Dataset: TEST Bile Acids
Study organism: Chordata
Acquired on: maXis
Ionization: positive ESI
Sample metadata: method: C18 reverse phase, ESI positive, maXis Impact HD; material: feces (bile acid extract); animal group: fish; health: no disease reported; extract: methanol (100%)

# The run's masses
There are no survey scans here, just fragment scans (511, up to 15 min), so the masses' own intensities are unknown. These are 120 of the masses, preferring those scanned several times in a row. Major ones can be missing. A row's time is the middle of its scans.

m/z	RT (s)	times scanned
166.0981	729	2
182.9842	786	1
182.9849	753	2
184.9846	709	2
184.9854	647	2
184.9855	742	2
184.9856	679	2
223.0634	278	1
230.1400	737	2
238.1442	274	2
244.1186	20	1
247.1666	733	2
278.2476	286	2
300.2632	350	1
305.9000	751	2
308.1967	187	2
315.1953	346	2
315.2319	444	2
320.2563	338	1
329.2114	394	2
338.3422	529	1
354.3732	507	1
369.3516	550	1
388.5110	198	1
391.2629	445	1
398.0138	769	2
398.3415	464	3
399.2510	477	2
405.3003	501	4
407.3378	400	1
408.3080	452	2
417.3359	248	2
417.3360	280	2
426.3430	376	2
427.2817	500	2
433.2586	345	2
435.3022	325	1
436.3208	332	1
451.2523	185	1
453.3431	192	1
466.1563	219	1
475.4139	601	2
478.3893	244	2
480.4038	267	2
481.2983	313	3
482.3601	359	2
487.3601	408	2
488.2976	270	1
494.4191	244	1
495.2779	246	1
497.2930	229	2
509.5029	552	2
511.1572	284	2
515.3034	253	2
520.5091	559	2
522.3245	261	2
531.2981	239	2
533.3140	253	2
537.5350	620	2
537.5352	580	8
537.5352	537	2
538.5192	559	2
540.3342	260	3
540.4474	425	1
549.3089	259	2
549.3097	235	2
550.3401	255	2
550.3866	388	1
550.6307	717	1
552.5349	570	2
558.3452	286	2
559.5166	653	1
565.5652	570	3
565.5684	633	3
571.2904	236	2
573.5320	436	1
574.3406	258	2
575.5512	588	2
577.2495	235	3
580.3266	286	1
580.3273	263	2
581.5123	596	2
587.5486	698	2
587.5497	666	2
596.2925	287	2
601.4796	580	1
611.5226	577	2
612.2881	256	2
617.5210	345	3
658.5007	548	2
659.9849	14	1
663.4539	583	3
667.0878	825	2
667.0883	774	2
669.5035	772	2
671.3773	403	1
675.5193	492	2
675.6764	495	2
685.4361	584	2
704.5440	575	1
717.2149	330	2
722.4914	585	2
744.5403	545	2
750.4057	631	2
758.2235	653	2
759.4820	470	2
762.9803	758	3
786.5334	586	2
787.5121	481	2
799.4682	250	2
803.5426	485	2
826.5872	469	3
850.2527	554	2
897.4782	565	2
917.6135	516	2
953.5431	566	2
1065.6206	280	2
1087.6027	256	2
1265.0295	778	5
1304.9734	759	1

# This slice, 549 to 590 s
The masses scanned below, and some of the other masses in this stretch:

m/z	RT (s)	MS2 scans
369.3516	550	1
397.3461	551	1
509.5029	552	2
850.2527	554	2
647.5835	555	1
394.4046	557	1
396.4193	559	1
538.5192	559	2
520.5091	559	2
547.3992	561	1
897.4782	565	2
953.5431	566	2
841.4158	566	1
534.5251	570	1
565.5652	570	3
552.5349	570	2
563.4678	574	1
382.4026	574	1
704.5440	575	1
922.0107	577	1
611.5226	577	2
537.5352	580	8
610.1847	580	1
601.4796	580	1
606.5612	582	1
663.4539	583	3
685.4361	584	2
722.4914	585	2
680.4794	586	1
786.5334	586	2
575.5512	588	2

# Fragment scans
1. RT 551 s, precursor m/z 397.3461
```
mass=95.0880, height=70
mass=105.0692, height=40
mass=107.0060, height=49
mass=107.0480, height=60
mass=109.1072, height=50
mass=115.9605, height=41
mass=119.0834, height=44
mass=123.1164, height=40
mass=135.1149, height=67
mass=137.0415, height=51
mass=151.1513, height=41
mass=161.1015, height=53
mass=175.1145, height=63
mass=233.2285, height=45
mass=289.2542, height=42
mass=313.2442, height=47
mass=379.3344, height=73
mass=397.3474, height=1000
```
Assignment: C28H45O+; most likely C28H44O as [M+H]+. No structure assigned.

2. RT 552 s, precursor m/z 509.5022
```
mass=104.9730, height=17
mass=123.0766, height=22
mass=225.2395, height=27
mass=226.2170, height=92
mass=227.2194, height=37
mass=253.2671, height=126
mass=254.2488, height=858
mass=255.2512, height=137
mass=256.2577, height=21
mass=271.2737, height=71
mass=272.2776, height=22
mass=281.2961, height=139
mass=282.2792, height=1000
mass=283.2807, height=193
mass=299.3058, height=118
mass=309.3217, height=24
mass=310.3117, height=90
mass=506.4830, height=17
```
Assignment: Tentatively N-[2-(tetradecanoylamino)ethyl]hexadecanamide, CCCCCCCCCCCCCCCC(=O)NCCNC(=O)CCCCCCCCCCCCC or a related isomer (C32H64N2O2, [M+H]+). Estimated probability 0.50. Class: Fatty Acyls.
Assigned peaks: 226.2170: C14H28NO+ | 254.2488: C16H32NO+ | 271.2737: C16H35N2O+ | 281.2961: C18H37N2+ | 282.2792: C18H36NO+ | 299.3058: C18H39N2O+ | 310.3117: C20H40NO+

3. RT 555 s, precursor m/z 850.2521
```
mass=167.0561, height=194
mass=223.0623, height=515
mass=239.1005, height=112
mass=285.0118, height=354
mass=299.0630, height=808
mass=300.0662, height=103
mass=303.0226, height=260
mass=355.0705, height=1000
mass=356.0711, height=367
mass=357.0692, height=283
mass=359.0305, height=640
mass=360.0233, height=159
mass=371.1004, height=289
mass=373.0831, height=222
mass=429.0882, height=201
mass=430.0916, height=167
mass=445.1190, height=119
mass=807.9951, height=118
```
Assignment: Likely siloxane background ion. Estimated probability 0.95.

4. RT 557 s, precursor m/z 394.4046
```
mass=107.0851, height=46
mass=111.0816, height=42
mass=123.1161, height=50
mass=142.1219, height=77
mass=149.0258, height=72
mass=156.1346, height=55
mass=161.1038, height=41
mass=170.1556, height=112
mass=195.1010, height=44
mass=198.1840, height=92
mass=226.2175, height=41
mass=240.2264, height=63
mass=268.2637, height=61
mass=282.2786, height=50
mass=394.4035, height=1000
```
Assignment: Tentative composition C26H52NO+.

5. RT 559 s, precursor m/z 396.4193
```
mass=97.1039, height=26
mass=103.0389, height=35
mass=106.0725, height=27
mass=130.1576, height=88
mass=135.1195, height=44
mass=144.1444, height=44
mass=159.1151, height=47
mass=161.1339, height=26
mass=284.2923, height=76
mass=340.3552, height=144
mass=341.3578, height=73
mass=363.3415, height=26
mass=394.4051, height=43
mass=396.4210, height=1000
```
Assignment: Tentative composition C26H54NO+. This spectrum alone may not be enough to confirm it.

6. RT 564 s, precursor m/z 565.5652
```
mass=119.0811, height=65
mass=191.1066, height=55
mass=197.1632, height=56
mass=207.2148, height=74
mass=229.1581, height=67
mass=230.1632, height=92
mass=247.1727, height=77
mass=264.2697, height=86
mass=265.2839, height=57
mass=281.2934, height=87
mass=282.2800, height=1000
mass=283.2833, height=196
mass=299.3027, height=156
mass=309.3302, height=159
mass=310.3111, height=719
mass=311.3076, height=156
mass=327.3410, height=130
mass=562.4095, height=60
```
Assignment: Tentatively N-[2-(hexadecanoylamino)ethyl]octadecanamide, CCCCCCCCCCCCCCCCCC(=O)NCCNC(=O)CCCCCCCCCCCCCCC or a related isomer (C36H72N2O2, [M+H]+). Estimated probability 0.50.
Assigned peaks: 119.0811: C4H11N2O2+ | 264.2697: C18H34N+ | 282.2800: C18H36NO+ | 310.3111: C20H40NO+
Chance of each structure for C36H72N2O2 [M+H]+: N-[2-(hexadecanoylamino)ethyl]octadecanamide, CCCCCCCCCCCCCCCCCC(=O)NCCNC(=O)CCCCCCCCCCCCCCC 0.23 | N-[4-(hexadecanoylamino)butyl]hexadecanamide, CCCCCCCCCCCCCCCC(=O)NCCCCNC(=O)CCCCCCCCCCCCCCC 0.09 | something else 0.68

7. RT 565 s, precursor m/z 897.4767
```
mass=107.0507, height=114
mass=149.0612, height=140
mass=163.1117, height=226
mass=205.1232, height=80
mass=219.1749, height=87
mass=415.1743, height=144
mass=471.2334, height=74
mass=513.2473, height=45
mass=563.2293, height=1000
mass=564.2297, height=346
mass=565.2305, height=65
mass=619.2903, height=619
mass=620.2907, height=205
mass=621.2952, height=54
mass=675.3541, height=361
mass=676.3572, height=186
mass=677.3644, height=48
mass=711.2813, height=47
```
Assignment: Tentative composition C53H69O12+. Estimated probability 0.57.
Assigned peaks: 163.1117: C11H15O+ | 205.1232: C13H17O2+ | 219.1749: C15H23O+ | 415.1743: C23H27O7+ | 471.2334: C34H31O2+ | 513.2473: C29H37O8+ | 563.2293: C32H35O9+ | 619.2903: C36H43O9+ | 675.3541: C40H51O9+ | 711.2813: C41H43O11+
Chance of each structure for C53H68O12 [M+H]+: CC(C)(C)c1cc(CCC(=O)OCC(COC(=O)CCc2ccc(O)cc2)(COC(=O)CCc2ccc(O)cc2)COC(=O)CCc2cc(C(C)(C)C)c(O)c(C(C)(C)C)c2)ccc1O (in silico) 0.14 | something else 0.86

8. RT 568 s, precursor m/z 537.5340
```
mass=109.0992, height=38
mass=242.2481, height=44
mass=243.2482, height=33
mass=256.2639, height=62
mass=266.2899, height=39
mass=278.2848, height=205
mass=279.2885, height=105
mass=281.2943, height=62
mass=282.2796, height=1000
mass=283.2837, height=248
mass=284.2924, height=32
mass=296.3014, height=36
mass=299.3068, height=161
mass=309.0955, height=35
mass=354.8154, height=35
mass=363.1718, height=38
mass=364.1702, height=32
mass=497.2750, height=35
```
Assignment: C34H69N2O2+; most likely C34H68N2O2 as [M+H]+. No structure assigned. Estimated probability 0.83.
Assigned peaks: 242.2481: C15H32NO+ | 256.2639: C16H34NO+ | 278.2848: C19H36N+ | 281.2943: C18H37N2+ | 282.2796: C18H36NO+ | 299.3068: C18H39N2O+
Chance of each structure for C34H68N2O2 [M+H]+: N-[2-(hexadecanoylamino)ethyl]hexadecanamide, CCCCCCCCCCCCCCCC(=O)NCCNC(=O)CCCCCCCCCCCCCCC 0.62 | something else 0.38

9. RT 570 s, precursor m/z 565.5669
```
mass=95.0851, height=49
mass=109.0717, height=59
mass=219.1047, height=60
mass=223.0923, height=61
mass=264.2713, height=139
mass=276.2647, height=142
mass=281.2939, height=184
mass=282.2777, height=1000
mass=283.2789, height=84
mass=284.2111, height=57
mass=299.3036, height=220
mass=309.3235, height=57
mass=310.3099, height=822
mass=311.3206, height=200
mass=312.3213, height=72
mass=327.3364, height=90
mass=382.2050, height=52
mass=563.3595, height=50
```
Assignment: Composition C36H73N2O2+; not identified further. This scan alone may not settle the call.

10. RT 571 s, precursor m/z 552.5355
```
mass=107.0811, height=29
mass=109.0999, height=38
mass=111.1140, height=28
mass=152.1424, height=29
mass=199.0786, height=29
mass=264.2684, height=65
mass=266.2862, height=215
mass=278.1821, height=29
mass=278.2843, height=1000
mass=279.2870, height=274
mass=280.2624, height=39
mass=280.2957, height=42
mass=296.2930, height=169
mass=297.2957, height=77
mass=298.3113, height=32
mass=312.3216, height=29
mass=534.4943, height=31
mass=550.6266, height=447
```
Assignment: Composition C35H70NO3+; not identified further. This scan alone may not settle the call.

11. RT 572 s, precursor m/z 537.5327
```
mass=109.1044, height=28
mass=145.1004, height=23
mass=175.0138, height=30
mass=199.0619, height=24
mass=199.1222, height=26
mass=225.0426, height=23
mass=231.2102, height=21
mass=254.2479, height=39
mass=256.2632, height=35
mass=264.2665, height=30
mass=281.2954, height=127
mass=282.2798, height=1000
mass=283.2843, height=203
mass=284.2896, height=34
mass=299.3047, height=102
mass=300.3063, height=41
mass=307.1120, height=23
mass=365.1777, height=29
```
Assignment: Tentatively N-[2-(hexadecanoylamino)ethyl]hexadecanamide, CCCCCCCCCCCCCCCC(=O)NCCNC(=O)CCCCCCCCCCCCCCC or a related isomer (C34H68N2O2, [M+H]+). Estimated probability 0.53. Class: Fatty Acyls.
Assigned peaks: 281.2954: C18H37N2+ | 282.2798: C18H36NO+ | 299.3047: C18H39N2O+

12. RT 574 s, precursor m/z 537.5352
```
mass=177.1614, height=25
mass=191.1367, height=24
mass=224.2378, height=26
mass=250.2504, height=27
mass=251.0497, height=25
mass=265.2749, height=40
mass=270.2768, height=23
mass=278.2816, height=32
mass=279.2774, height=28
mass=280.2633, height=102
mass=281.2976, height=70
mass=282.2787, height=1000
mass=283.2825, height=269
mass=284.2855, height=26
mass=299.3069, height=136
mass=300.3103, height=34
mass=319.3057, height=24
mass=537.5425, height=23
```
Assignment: C34H69N2O2+; most likely C34H68N2O2 as [M+H]+. No structure assigned. This scan alone may not settle the call. Estimated probability 0.75.
Assigned peaks: 280.2633: C18H34NO+ | 282.2787: C18H36NO+ | 299.3069: C18H39N2O+
Chance of each structure for C34H68N2O2 [M+H]+: N-[2-(hexadecanoylamino)ethyl]hexadecanamide, CCCCCCCCCCCCCCCC(=O)NCCNC(=O)CCCCCCCCCCCCCCC 0.36 | something else 0.64

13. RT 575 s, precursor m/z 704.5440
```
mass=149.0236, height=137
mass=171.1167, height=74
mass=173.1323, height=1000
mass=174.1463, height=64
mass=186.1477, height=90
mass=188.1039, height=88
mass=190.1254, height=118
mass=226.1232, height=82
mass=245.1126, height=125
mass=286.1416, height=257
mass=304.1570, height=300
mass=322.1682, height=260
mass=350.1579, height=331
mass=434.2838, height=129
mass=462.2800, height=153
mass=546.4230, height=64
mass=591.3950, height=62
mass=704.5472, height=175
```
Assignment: Small ions: 173.1323 C13H17+, 171.1167 C13H15+. No formula scored well. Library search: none.

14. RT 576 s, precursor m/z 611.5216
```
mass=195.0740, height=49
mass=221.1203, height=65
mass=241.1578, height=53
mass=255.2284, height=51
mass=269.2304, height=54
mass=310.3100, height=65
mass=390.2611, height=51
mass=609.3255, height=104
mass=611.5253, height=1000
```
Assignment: Likely siloxane background ion. This scan alone may not settle the call. Estimated probability 0.93.

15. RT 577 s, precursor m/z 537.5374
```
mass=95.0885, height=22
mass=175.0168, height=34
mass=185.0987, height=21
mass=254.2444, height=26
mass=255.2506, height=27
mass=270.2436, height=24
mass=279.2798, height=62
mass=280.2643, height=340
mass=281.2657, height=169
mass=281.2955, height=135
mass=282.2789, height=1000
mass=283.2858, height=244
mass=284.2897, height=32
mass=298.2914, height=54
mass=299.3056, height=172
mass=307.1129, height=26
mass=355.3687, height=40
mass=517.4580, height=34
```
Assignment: C34H69N2O2+; most likely C34H68N2O2 as [M+H]+. No structure assigned. Estimated probability 0.79.
Assigned peaks: 279.2798: C18H35N2+ | 280.2643: C18H34NO+ | 281.2955: C18H37N2+ | 282.2789: C18H36NO+ | 299.3056: C18H39N2O+ | 355.3687: C22H47N2O+
Chance of each structure for C34H68N2O2 [M+H]+: N-[2-(hexadecanoylamino)ethyl]hexadecanamide, CCCCCCCCCCCCCCCC(=O)NCCNC(=O)CCCCCCCCCCCCCCC 0.50 | something else 0.50

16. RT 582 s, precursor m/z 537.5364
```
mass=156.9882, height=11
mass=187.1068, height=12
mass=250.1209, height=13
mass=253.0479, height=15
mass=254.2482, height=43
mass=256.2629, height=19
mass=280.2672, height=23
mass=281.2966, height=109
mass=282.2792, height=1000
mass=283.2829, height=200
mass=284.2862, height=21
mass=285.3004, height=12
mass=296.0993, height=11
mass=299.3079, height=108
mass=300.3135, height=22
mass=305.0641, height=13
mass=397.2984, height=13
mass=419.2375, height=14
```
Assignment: C34H69N2O2+; most likely C34H68N2O2 as [M+H]+. No structure assigned. This scan alone may not settle the call. Estimated probability 0.73.
Assigned peaks: 254.2482: C16H32NO+ | 282.2792: C18H36NO+
Chance of each structure for C34H68N2O2 [M+H]+: N-[2-(hexadecanoylamino)ethyl]hexadecanamide, CCCCCCCCCCCCCCCC(=O)NCCNC(=O)CCCCCCCCCCCCCCC 0.36 | something else 0.64

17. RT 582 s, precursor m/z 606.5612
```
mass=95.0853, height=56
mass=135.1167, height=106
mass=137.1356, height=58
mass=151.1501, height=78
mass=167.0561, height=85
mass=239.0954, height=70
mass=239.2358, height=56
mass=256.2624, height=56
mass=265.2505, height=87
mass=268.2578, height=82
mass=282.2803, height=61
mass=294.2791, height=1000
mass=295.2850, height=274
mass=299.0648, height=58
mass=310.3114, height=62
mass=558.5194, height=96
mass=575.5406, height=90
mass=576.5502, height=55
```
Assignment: Small ions: 167.0561 C6H7N4O2+, 135.1167 C10H15+, 95.0853 C7H11+. Candidate ion formulas, none certain: C42H72NO+, score 0.46. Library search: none.

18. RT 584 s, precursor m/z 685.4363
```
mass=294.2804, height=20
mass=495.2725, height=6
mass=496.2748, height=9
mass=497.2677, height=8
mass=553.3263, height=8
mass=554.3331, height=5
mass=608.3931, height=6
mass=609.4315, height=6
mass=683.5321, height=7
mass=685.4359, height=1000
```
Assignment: Tentative composition C42H63NaO4P+. Another ion of the same compound would help confirm this.

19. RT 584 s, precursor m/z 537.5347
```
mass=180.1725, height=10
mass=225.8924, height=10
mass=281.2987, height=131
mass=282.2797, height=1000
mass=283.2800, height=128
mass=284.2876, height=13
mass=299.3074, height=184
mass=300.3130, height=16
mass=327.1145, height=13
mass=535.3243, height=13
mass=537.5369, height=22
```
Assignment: Tentatively N-[2-(hexadecanoylamino)ethyl]hexadecanamide, CCCCCCCCCCCCCCCC(=O)NCCNC(=O)CCCCCCCCCCCCCCC or a related isomer (C34H68N2O2, [M+H]+). Estimated probability 0.60. Class: Fatty Acyls. This scan alone may not settle the call.
Assigned peaks: 282.2797: C18H36NO+ | 537.5369: C34H69N2O2+ (precursor)

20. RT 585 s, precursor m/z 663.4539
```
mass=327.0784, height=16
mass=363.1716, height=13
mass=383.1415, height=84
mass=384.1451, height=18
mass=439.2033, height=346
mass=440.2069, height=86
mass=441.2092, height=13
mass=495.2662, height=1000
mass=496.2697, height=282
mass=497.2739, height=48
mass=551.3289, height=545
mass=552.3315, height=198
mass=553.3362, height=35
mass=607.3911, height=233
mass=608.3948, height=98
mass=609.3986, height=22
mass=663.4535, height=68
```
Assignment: [M+H]+, C42H63O4P, CC(C)(C)c1ccc(OP(=O)(Oc2ccc(C(C)(C)C)cc2C(C)(C)C)Oc2ccc(C(C)(C)C)cc2C(C)(C)C)c(C(C)(C)C)c1, Tris(2,4-di-tert-butylphenyl)phosphate [level 2].
Assigned peaks: 327.0784: C18H16O4P+ | 383.1415: C22H24O4P+ | 439.2033: C26H32O4P+ | 495.2662: C30H40O4P+ | 551.3289: C34H48O4P+ | 607.3911: C38H56O4P+ (C4H8 lost) | 663.4535: C42H64O4P+ (precursor)

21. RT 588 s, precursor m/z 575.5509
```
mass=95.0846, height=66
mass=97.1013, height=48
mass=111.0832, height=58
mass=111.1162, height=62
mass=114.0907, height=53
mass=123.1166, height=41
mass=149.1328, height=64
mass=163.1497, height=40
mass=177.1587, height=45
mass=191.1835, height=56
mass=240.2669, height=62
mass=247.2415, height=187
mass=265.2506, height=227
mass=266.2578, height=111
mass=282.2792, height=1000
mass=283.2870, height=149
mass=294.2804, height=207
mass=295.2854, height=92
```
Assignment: Tentatively N-[[[(E)-octadec-9-enoyl]amino]methyl]octadec-9-enamide, CCCCCCCCC=CCCCCCCCC(=O)NCNC(=O)CCCCCCCC=CCCCCCCCC or a related isomer (C37H70N2O2, [M+H]+). Estimated probability 0.51.
Assigned peaks: 95.0846: C7H11+ | 97.1013: C7H13+ | 111.1162: C8H15+ | 114.0907: C6H12NO+ | 123.1166: C9H15+ | 149.1328: C11H17+ | 247.2415: C18H31+ | 282.2792: C18H36NO+
Chance of each structure for C37H70N2O2 [M+H]+: N-[[[(E)-octadec-9-enoyl]amino]methyl]octadec-9-enamide, CCCCCCCCC=CCCCCCCCC(=O)NCNC(=O)CCCCCCCC=CCCCCCCCC 0.43 | something else 0.57

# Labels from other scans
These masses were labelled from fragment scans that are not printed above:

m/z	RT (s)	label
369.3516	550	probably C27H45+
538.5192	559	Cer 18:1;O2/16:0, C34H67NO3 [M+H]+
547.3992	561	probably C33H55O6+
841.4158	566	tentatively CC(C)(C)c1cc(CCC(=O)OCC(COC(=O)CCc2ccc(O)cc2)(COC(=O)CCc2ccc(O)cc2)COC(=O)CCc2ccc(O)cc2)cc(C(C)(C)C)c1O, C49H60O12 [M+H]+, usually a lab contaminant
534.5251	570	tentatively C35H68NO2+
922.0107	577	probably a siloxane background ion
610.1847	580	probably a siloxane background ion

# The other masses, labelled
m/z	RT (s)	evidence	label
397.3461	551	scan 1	probably C28H44O [M+H]+
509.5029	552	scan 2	tentatively N-[2-(tetradecanoylamino)ethyl]hexadecanamide or an isomer, C32H64N2O2 [M+H]+, usually a lab contaminant
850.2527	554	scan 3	probably a siloxane background ion
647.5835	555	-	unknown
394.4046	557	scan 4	tentatively C26H52NO+
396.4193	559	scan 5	tentatively C26H54NO+
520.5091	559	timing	probably [M+H-H2O]+ of the molecule that gives 538.5192 (Cer 18:1;O2/16:0)
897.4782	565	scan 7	tentatively C53H69O12+
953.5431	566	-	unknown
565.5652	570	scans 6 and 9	tentatively N-[2-(hexadecanoylamino)ethyl]octadecanamide or an isomer, C36H72N2O2 [M+H]+, usually a lab contaminant
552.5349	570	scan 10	probably C35H70NO3+
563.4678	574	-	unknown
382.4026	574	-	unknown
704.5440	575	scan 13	unknown
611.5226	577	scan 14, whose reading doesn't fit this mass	unknown
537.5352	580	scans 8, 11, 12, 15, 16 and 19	tentatively N-[2-(hexadecanoylamino)ethyl]hexadecanamide or an isomer, C34H68N2O2 [M+H]+, usually a lab contaminant
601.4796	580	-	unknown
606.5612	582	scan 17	unknown
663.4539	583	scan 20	putatively Tris(2,4-di-tert-butylphenyl)phosphate, C42H63O4P [M+H]+, usually a lab contaminant
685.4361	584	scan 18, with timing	probably [M+Na]+ of the molecule that gives 663.4539 (putatively Tris(2,4-di-tert-butylphenyl)phosphate), usually a lab contaminant
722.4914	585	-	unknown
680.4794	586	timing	probably [M+NH4]+ of the molecule that gives 663.4539 (putatively Tris(2,4-di-tert-butylphenyl)phosphate), usually a lab contaminant
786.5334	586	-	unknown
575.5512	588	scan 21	tentatively N-[[[(E)-octadec-9-enoyl]amino]methyl]octadec-9-enamide or an isomer, C37H70N2O2 [M+H]+, usually a lab contaminant

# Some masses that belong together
- At 559 s, 2 masses probably come from one molecule, Cer 18:1;O2/16:0 (C34H67NO3): 538.5192 [M+H]+ and 520.5091 [M+H-H2O]+.
- At 583 s, 3 masses probably come from one molecule, putatively Tris(2,4-di-tert-butylphenyl)phosphate (C42H63O4P), usually a lab contaminant: 663.4539 [M+H]+, 685.4361 [M+Na]+ and 680.4794 [M+NH4]+.